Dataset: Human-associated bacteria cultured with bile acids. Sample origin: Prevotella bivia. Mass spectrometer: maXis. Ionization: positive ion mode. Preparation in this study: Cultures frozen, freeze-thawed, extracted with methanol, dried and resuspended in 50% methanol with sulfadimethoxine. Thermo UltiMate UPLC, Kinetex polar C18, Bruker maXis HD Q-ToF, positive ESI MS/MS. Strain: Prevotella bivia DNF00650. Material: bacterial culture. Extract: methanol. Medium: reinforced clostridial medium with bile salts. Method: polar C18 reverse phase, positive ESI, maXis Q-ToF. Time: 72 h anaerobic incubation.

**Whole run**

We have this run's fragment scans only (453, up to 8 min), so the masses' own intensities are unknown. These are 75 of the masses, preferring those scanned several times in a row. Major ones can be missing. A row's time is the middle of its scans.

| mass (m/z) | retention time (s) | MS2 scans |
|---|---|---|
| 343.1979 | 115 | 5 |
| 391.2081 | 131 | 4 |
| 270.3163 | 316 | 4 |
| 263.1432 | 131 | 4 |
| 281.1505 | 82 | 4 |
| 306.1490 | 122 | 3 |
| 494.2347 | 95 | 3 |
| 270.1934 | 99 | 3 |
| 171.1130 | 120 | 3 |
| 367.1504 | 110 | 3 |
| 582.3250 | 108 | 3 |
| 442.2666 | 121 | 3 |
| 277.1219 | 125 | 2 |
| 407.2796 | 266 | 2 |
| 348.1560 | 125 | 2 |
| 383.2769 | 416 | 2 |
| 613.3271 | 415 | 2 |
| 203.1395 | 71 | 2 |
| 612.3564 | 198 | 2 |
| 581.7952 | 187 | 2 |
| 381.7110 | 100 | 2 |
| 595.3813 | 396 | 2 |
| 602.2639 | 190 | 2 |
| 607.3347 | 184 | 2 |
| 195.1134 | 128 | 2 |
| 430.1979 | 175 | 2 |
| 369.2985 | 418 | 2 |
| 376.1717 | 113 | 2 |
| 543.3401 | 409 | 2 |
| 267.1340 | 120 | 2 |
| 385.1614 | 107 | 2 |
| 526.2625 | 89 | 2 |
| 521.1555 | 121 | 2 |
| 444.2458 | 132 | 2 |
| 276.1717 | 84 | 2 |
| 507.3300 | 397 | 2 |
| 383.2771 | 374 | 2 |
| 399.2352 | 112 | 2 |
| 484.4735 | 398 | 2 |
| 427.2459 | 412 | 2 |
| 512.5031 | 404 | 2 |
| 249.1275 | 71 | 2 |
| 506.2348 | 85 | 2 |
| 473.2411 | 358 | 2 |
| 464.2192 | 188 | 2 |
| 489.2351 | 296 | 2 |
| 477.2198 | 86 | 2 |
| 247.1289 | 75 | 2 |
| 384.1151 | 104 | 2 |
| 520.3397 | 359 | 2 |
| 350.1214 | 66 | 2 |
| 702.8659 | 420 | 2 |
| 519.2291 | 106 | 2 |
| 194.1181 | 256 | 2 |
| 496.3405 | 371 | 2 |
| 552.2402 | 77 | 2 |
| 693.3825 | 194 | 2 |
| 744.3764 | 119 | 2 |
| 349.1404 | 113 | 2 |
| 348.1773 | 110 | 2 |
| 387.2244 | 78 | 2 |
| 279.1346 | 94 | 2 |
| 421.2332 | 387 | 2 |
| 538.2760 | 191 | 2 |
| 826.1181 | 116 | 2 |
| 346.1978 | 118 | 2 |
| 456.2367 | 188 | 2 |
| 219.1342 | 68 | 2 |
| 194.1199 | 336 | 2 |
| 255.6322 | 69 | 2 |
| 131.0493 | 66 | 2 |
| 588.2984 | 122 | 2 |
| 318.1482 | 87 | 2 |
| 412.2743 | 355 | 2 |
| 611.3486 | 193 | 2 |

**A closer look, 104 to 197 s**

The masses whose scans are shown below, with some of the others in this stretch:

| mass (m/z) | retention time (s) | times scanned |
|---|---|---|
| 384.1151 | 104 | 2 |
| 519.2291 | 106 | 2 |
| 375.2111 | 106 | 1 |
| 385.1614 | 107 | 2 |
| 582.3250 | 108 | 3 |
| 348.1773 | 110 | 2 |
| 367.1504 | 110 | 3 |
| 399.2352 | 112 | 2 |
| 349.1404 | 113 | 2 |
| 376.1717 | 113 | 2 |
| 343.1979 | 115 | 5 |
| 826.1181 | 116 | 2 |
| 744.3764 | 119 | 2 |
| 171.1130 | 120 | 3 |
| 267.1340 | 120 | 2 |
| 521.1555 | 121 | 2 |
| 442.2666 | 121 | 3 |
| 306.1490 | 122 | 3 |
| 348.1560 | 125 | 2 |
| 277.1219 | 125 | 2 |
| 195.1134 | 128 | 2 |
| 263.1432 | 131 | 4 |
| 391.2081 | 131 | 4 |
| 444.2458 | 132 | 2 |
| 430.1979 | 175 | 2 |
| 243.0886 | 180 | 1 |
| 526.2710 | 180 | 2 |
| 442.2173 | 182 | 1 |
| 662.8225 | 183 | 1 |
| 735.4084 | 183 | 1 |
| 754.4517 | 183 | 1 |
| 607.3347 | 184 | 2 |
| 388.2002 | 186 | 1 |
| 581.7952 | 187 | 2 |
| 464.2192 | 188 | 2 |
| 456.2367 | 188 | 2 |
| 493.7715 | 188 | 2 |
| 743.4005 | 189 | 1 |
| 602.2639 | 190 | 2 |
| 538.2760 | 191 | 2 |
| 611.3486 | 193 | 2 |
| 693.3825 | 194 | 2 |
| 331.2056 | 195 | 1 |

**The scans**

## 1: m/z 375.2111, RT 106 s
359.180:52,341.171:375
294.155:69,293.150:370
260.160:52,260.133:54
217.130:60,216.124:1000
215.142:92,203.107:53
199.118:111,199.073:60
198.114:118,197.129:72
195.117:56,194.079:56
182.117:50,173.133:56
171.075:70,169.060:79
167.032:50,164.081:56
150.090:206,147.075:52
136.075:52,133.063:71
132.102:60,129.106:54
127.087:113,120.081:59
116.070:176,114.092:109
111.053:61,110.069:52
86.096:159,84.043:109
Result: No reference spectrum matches. Formula: undetermined. Small ions: 173.133 C13H17+, 169.060 C7H9N2O3+, 132.102 C6H14NO2+, 127.087 C6H11N2O+, 120.081 C8H10N+, 116.070 C5H10NO2+, 114.092 C6H12NO+, 86.096 C5H12N+. Commonly read as 86.096 (leucine or isoleucine immonium), though other structures fit.

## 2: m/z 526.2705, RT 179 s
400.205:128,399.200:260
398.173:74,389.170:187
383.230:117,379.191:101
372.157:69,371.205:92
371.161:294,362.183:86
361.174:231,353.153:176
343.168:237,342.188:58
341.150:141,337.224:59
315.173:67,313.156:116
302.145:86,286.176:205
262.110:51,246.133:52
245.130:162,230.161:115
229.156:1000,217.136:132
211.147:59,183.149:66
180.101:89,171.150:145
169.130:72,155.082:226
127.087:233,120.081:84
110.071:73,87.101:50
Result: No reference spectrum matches. Formula: undetermined. Small ions: 171.150 C9H19N2O+, 127.087 C6H11N2O+, 120.081 C8H10N+.

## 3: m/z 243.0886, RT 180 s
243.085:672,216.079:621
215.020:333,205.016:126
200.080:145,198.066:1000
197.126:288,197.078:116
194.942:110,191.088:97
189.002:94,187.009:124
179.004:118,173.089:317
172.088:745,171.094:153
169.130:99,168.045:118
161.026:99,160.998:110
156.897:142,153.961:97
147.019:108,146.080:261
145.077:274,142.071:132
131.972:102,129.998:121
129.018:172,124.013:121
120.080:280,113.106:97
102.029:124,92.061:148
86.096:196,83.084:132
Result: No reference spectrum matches. Formula: undetermined. Small ions: 120.080 C8H10N+, 113.106 C6H13N2+, 86.096 C5H12N+. Commonly read as 120.080 (phenylalanine immonium), 86.096 (leucine or isoleucine immonium), though other structures fit.

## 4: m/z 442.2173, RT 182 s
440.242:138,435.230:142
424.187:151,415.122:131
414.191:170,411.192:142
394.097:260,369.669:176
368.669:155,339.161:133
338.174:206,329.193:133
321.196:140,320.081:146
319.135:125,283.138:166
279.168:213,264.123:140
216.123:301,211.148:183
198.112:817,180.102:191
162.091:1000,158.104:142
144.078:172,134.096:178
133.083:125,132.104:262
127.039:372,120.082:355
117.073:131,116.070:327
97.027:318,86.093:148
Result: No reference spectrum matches. Formula: undetermined. Small ions: 134.096 C9H12N+, 116.070 C5H10NO2+.

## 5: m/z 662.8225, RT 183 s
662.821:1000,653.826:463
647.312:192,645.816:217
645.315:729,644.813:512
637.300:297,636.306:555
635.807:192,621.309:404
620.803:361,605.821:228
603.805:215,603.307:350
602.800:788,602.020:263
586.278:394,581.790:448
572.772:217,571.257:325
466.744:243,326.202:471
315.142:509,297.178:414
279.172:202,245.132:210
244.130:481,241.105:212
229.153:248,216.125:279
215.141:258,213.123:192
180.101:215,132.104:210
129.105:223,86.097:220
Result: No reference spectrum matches. Formula: undetermined. Mass differences fit H2O to 644.813, C2H4O2 to 602.800. Small ions: 86.097 C5H12N+. Commonly read as 86.097 (leucine or isoleucine immonium), though other structures fit.

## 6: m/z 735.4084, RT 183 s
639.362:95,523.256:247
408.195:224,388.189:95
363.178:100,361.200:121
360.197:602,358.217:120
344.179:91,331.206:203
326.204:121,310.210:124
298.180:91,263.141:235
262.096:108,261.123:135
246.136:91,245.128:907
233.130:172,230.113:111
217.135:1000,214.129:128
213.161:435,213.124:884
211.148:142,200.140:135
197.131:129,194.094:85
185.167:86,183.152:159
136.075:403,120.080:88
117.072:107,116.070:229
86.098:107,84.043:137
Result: [M+H]+ of C39H54N6O8; a weak lead is CC(C)CC(N)C(=O)NC(C(=O)NC(Cc1ccc(O)cc1)C(=O)N1CCCC1C(=O)NC(Cc1ccccc1)C(=O)N1CCCC1C(=O)O)C(C)C or something close to it. Likely class: Polypeptides.
Candidates for C39H54N6O8 [M+H]+, with the chance of each:
- CC(C)CC(N)C(=O)NC(C(=O)NC(Cc1ccc(O)cc1)C(=O)N1CCCC1C(=O)NC(Cc1ccccc1)C(=O)N1CCCC1C(=O)O)C(C)C: 0.38
- CCC(C)C(NC(=O)C(N)C(C)C)C(=O)NC(Cc1ccc(O)cc1)C(=O)N1CCCC1C(=O)NC(Cc1ccccc1)C(=O)N1CCCC1C(=O)O (in silico): 0.03
- none of these: 0.59
Peak formulas, by exact mass:
- 116.070 C5H10NO2+
- 120.080 C8H10N+
- 200.140 C9H18N3O2+
- 211.148 C16H19+
- 213.124 C10H17N2O3+
- 217.135 C13H17N2O+
- 230.113 C9H16N3O4+
- 245.128 C14H17N2O2+
- 246.136 C12H16N5O+
- 261.123 C14H17N2O3+
- 262.096 C16H12N3O+
- 263.141 C17H17N3+•
- 298.180 C19H24NO2+
- 326.204 C11H28N5O6+
- 331.206 C24H27O+
- 360.197 C24H26NO2+
- 408.195 C28H26NO2+
- 523.256 C28H35N4O6+

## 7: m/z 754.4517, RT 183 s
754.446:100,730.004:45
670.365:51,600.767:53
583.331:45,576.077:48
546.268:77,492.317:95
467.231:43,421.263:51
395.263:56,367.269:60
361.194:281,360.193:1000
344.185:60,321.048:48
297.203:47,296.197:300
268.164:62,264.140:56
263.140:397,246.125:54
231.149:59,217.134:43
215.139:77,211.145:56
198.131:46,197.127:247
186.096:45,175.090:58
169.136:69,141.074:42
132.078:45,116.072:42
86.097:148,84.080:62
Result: Ion C39H60N7O8+, likely [M+H]+ of C39H59N7O8; structure open. Likely class: Polypeptides.
Candidates for C39H59N7O8 [M+H]+, with the chance of each:
- CC(C)C(N)C(=O)N1CCCC1C(=O)NC(C(=O)NC(C(=O)N1CCCC1C(=O)N1CCCC1C(=O)NC(Cc1ccccc1)C(=O)O)C(C)C)C(C)C (in silico): 0.19
- CC(C)C(NC(=O)C1CCCN1)C(=O)NC(C(=O)NC(C(=O)N1CCCC1C(=O)N1CCCC1C(=O)NC(Cc1ccccc1)C(=O)O)C(C)C)C(C)C (in silico): 0.03
- none of these: 0.78
Peak formulas, by exact mass:
- 84.080 C5H10N+
- 86.097 C5H12N+
- 211.145 C11H19N2O2+
- 215.139 C10H19N2O3+
- 217.134 C13H17N2O+
- 231.149 C14H19N2O+
- 263.140 C14H19N2O3+
- 264.140 C7H18N7O4+
- 296.197 C15H26N3O3+
- 467.231 C25H31N4O5+
- 546.268 C25H36N7O7+
- 754.446 C39H60N7O8+ (precursor)

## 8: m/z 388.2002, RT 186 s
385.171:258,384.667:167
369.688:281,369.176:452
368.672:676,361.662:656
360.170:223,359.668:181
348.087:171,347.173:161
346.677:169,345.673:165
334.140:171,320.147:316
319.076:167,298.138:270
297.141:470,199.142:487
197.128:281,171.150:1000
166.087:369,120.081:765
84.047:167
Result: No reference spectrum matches. Formula: undetermined. Mass differences fit C2H4 to 360.170. Small ions: 166.087 C9H12NO2+, 120.081 C8H10N+. Commonly read as 120.081 (phenylalanine immonium), though other structures fit.

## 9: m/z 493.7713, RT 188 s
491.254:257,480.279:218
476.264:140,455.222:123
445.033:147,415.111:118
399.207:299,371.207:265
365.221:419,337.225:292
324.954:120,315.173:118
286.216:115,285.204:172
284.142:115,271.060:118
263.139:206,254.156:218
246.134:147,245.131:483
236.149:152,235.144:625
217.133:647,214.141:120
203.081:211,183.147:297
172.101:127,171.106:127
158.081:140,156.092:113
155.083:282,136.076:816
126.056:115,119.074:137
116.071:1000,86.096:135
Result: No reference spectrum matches. Formula: undetermined. Small ions: 158.081 C7H12NO3+, 136.076 C8H10NO+, 126.056 C6H8NO2+, 116.071 C5H10NO2+, 86.096 C5H12N+. Commonly read as 136.076 (tyrosine immonium), though other structures fit.

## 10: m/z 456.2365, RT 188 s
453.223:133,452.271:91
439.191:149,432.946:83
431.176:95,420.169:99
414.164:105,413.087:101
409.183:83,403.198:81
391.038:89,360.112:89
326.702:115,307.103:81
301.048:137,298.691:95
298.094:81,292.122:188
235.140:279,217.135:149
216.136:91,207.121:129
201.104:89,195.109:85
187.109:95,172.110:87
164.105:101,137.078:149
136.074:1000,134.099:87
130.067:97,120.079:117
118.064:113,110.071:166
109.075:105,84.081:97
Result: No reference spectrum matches. Formula: undetermined. Small ions: 118.064 C8H8N+, 109.075 C6H9N2+, 84.081 C5H10N+.

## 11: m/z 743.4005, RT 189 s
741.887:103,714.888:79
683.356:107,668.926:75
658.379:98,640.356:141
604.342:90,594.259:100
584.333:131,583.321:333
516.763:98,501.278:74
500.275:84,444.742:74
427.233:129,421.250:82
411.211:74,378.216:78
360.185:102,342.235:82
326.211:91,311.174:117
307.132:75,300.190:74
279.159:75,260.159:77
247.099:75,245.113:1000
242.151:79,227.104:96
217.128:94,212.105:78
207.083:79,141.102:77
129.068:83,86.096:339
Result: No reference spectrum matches. Formula: undetermined. Small ions: 86.096 C5H12N+. Commonly read as 86.096 (leucine or isoleucine immonium), though other structures fit.

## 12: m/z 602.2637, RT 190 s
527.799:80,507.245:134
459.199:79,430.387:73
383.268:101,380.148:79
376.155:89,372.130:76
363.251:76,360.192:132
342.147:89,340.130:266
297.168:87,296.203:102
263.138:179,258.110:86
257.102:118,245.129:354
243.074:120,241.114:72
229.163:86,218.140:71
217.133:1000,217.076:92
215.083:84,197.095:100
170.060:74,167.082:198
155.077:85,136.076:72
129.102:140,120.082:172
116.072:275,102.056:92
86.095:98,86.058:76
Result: Ion C29H40N5O7S+, likely [M+H]+ of C29H39N5O7S; structure open. This scan alone may not settle the call.
Candidates for C29H39N5O7S [M+H]+, with the chance of each:
- CSCCC(NC(=O)C1CCC(=O)N1)C(=O)N1CCCC1C(=O)NC(Cc1ccccc1)C(=O)N1CCCC1C(=O)O (in silico): 0.20
- none of these: 0.80
Peak formulas, by exact mass:
- 102.056 C4H8NO2+
- 120.082 C8H10N+
- 129.102 C6H13N2O+
- 136.076 C8H10NO+
- 167.082 C8H11N2O2+
- 217.133 C13H17N2O+
- 229.163 C13H25OS+
- 241.114 C6H17N4O6+
- 243.074 C5H15N4O5S+
- 245.129 C14H17N2O2+
- 257.102 C12H17O6+
- 263.138 C14H19N2O3+
- 372.130 C17H18N5O5+
- 383.268 C24H35N2O2+
- 507.245 C28H35N4O3S+ (loss of CH5NO4)

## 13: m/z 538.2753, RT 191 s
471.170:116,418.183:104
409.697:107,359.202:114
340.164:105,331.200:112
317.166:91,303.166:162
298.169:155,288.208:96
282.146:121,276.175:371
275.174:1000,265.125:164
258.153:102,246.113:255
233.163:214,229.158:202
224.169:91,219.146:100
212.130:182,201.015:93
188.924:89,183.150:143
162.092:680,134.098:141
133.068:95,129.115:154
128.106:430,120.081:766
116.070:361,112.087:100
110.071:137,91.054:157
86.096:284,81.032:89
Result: Ion C26H40N3O9+, likely [M+H]+ of C26H39N3O9; structure open. Likely class: Carboxylic acids and derivatives. This scan alone may not settle the call.
Peak formulas, by exact mass:
- 86.096 C5H12N+
- 91.054 C7H7+
- 110.071 C5H8N3+
- 112.087 C5H10N3+
- 116.070 C5H10NO2+
- 120.081 C8H10N+
- 128.106 C7H14NO+
- 162.092 C10H12NO+
- 201.015 C6H5N2O6+
- 212.130 C14H16N2+•
- 229.158 C16H21O+
- 246.113 C14H16NO3+
- 275.174 C16H23N2O2+
- 282.146 C13H20N3O4+
- 298.169 C18H22N2O2+•
- 340.164 C16H24N2O6+•
- 418.183 C17H28N3O9+

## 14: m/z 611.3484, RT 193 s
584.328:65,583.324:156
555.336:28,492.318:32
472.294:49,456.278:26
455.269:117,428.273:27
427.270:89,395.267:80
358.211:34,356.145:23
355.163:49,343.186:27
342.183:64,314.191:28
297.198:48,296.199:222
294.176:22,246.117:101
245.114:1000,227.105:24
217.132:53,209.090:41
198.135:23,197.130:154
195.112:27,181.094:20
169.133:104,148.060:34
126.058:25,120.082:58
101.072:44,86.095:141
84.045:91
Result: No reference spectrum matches. Formula: undetermined. Small ions: 86.095 C5H12N+, 84.045 C4H6NO+.

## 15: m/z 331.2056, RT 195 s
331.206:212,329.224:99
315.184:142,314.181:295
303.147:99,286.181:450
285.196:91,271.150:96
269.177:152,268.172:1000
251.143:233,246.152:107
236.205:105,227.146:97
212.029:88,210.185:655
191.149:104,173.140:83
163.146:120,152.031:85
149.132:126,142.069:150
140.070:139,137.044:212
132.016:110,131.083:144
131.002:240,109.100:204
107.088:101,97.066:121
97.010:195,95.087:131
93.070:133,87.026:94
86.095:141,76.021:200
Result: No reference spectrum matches. Formula: undetermined. Small ions: 149.132 C11H17+, 93.070 C7H9+.

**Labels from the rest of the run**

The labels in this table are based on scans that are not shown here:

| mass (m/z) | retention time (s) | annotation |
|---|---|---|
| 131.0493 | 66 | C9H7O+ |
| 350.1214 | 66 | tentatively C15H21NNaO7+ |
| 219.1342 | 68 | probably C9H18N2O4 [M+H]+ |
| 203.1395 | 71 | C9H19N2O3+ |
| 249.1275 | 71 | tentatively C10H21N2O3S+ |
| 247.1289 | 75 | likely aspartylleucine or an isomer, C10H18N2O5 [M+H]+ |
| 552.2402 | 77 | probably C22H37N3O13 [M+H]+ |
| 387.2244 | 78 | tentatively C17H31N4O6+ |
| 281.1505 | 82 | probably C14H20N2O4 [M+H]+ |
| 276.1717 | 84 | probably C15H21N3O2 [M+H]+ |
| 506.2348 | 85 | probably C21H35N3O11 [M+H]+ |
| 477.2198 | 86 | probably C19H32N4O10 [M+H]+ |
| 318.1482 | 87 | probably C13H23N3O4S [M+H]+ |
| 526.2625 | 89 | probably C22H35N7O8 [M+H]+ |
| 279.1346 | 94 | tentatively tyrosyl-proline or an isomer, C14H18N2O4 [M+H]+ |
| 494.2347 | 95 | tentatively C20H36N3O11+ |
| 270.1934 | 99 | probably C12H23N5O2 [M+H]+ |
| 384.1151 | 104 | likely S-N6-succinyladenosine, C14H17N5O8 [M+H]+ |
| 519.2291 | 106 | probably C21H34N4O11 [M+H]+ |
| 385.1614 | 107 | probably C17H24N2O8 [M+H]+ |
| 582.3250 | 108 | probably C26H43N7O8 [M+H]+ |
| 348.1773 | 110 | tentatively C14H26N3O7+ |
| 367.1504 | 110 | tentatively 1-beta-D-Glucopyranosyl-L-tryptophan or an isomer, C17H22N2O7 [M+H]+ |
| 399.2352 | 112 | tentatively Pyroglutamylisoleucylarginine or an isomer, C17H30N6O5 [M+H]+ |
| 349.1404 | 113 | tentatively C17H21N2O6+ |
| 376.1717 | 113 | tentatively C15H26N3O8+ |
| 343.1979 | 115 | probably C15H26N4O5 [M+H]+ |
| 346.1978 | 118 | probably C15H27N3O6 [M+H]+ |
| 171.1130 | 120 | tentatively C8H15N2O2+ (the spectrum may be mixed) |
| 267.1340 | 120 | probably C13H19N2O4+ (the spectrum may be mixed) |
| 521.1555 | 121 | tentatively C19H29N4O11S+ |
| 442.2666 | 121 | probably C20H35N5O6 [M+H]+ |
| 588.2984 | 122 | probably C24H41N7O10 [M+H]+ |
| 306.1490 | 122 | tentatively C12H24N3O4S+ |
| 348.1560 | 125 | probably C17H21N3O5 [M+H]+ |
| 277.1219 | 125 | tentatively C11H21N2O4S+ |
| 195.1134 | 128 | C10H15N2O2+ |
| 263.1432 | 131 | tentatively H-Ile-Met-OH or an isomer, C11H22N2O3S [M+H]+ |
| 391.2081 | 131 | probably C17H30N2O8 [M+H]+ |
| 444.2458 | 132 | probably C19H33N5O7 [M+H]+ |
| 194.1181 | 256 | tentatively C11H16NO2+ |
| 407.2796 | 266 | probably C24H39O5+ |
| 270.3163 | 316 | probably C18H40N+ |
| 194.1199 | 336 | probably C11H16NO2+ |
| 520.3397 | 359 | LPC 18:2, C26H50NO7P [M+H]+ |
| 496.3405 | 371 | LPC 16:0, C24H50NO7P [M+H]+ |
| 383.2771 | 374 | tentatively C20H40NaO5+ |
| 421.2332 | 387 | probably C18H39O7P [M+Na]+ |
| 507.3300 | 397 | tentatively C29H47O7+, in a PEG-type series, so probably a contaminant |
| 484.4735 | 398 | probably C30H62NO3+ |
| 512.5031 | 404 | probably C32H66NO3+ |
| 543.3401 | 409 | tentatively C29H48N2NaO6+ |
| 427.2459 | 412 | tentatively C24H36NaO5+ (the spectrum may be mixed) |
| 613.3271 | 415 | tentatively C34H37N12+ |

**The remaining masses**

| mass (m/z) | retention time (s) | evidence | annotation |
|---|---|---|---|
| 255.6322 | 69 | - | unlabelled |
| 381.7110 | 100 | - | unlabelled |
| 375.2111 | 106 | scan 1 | unlabelled |
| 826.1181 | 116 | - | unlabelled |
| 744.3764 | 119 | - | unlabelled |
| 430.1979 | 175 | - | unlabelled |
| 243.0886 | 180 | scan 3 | unlabelled |
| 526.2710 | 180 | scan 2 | unlabelled |
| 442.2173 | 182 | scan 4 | unlabelled |
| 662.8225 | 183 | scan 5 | unlabelled |
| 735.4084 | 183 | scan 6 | tentatively CC(C)CC(N)C(=O)NC(C(=O)NC(Cc1ccc(O)cc1)C(=O)N1CCCC1C(=O)NC(Cc1ccccc1)C(=O)N1CCCC1C(=O)O)C(C)C or an isomer, C39H54N6O8 [M+H]+ |
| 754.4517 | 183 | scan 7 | probably C39H59N7O8 [M+H]+ |
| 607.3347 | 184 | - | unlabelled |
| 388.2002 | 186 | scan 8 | unlabelled |
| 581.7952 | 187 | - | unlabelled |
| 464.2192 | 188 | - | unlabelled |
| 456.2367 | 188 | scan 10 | unlabelled |
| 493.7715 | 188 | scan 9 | unlabelled |
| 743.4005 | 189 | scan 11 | unlabelled |
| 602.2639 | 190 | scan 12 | probably C29H39N5O7S [M+H]+ |
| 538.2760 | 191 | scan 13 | probably C26H39N3O9 [M+H]+ |
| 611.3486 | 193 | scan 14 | unlabelled |
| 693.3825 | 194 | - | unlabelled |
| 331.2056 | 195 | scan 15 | unlabelled |
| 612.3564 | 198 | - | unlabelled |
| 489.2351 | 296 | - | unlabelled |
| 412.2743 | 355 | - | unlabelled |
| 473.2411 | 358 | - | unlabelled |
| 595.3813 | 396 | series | likely a PEG-type polymer or detergent, one of a series with steps of C2H4O |
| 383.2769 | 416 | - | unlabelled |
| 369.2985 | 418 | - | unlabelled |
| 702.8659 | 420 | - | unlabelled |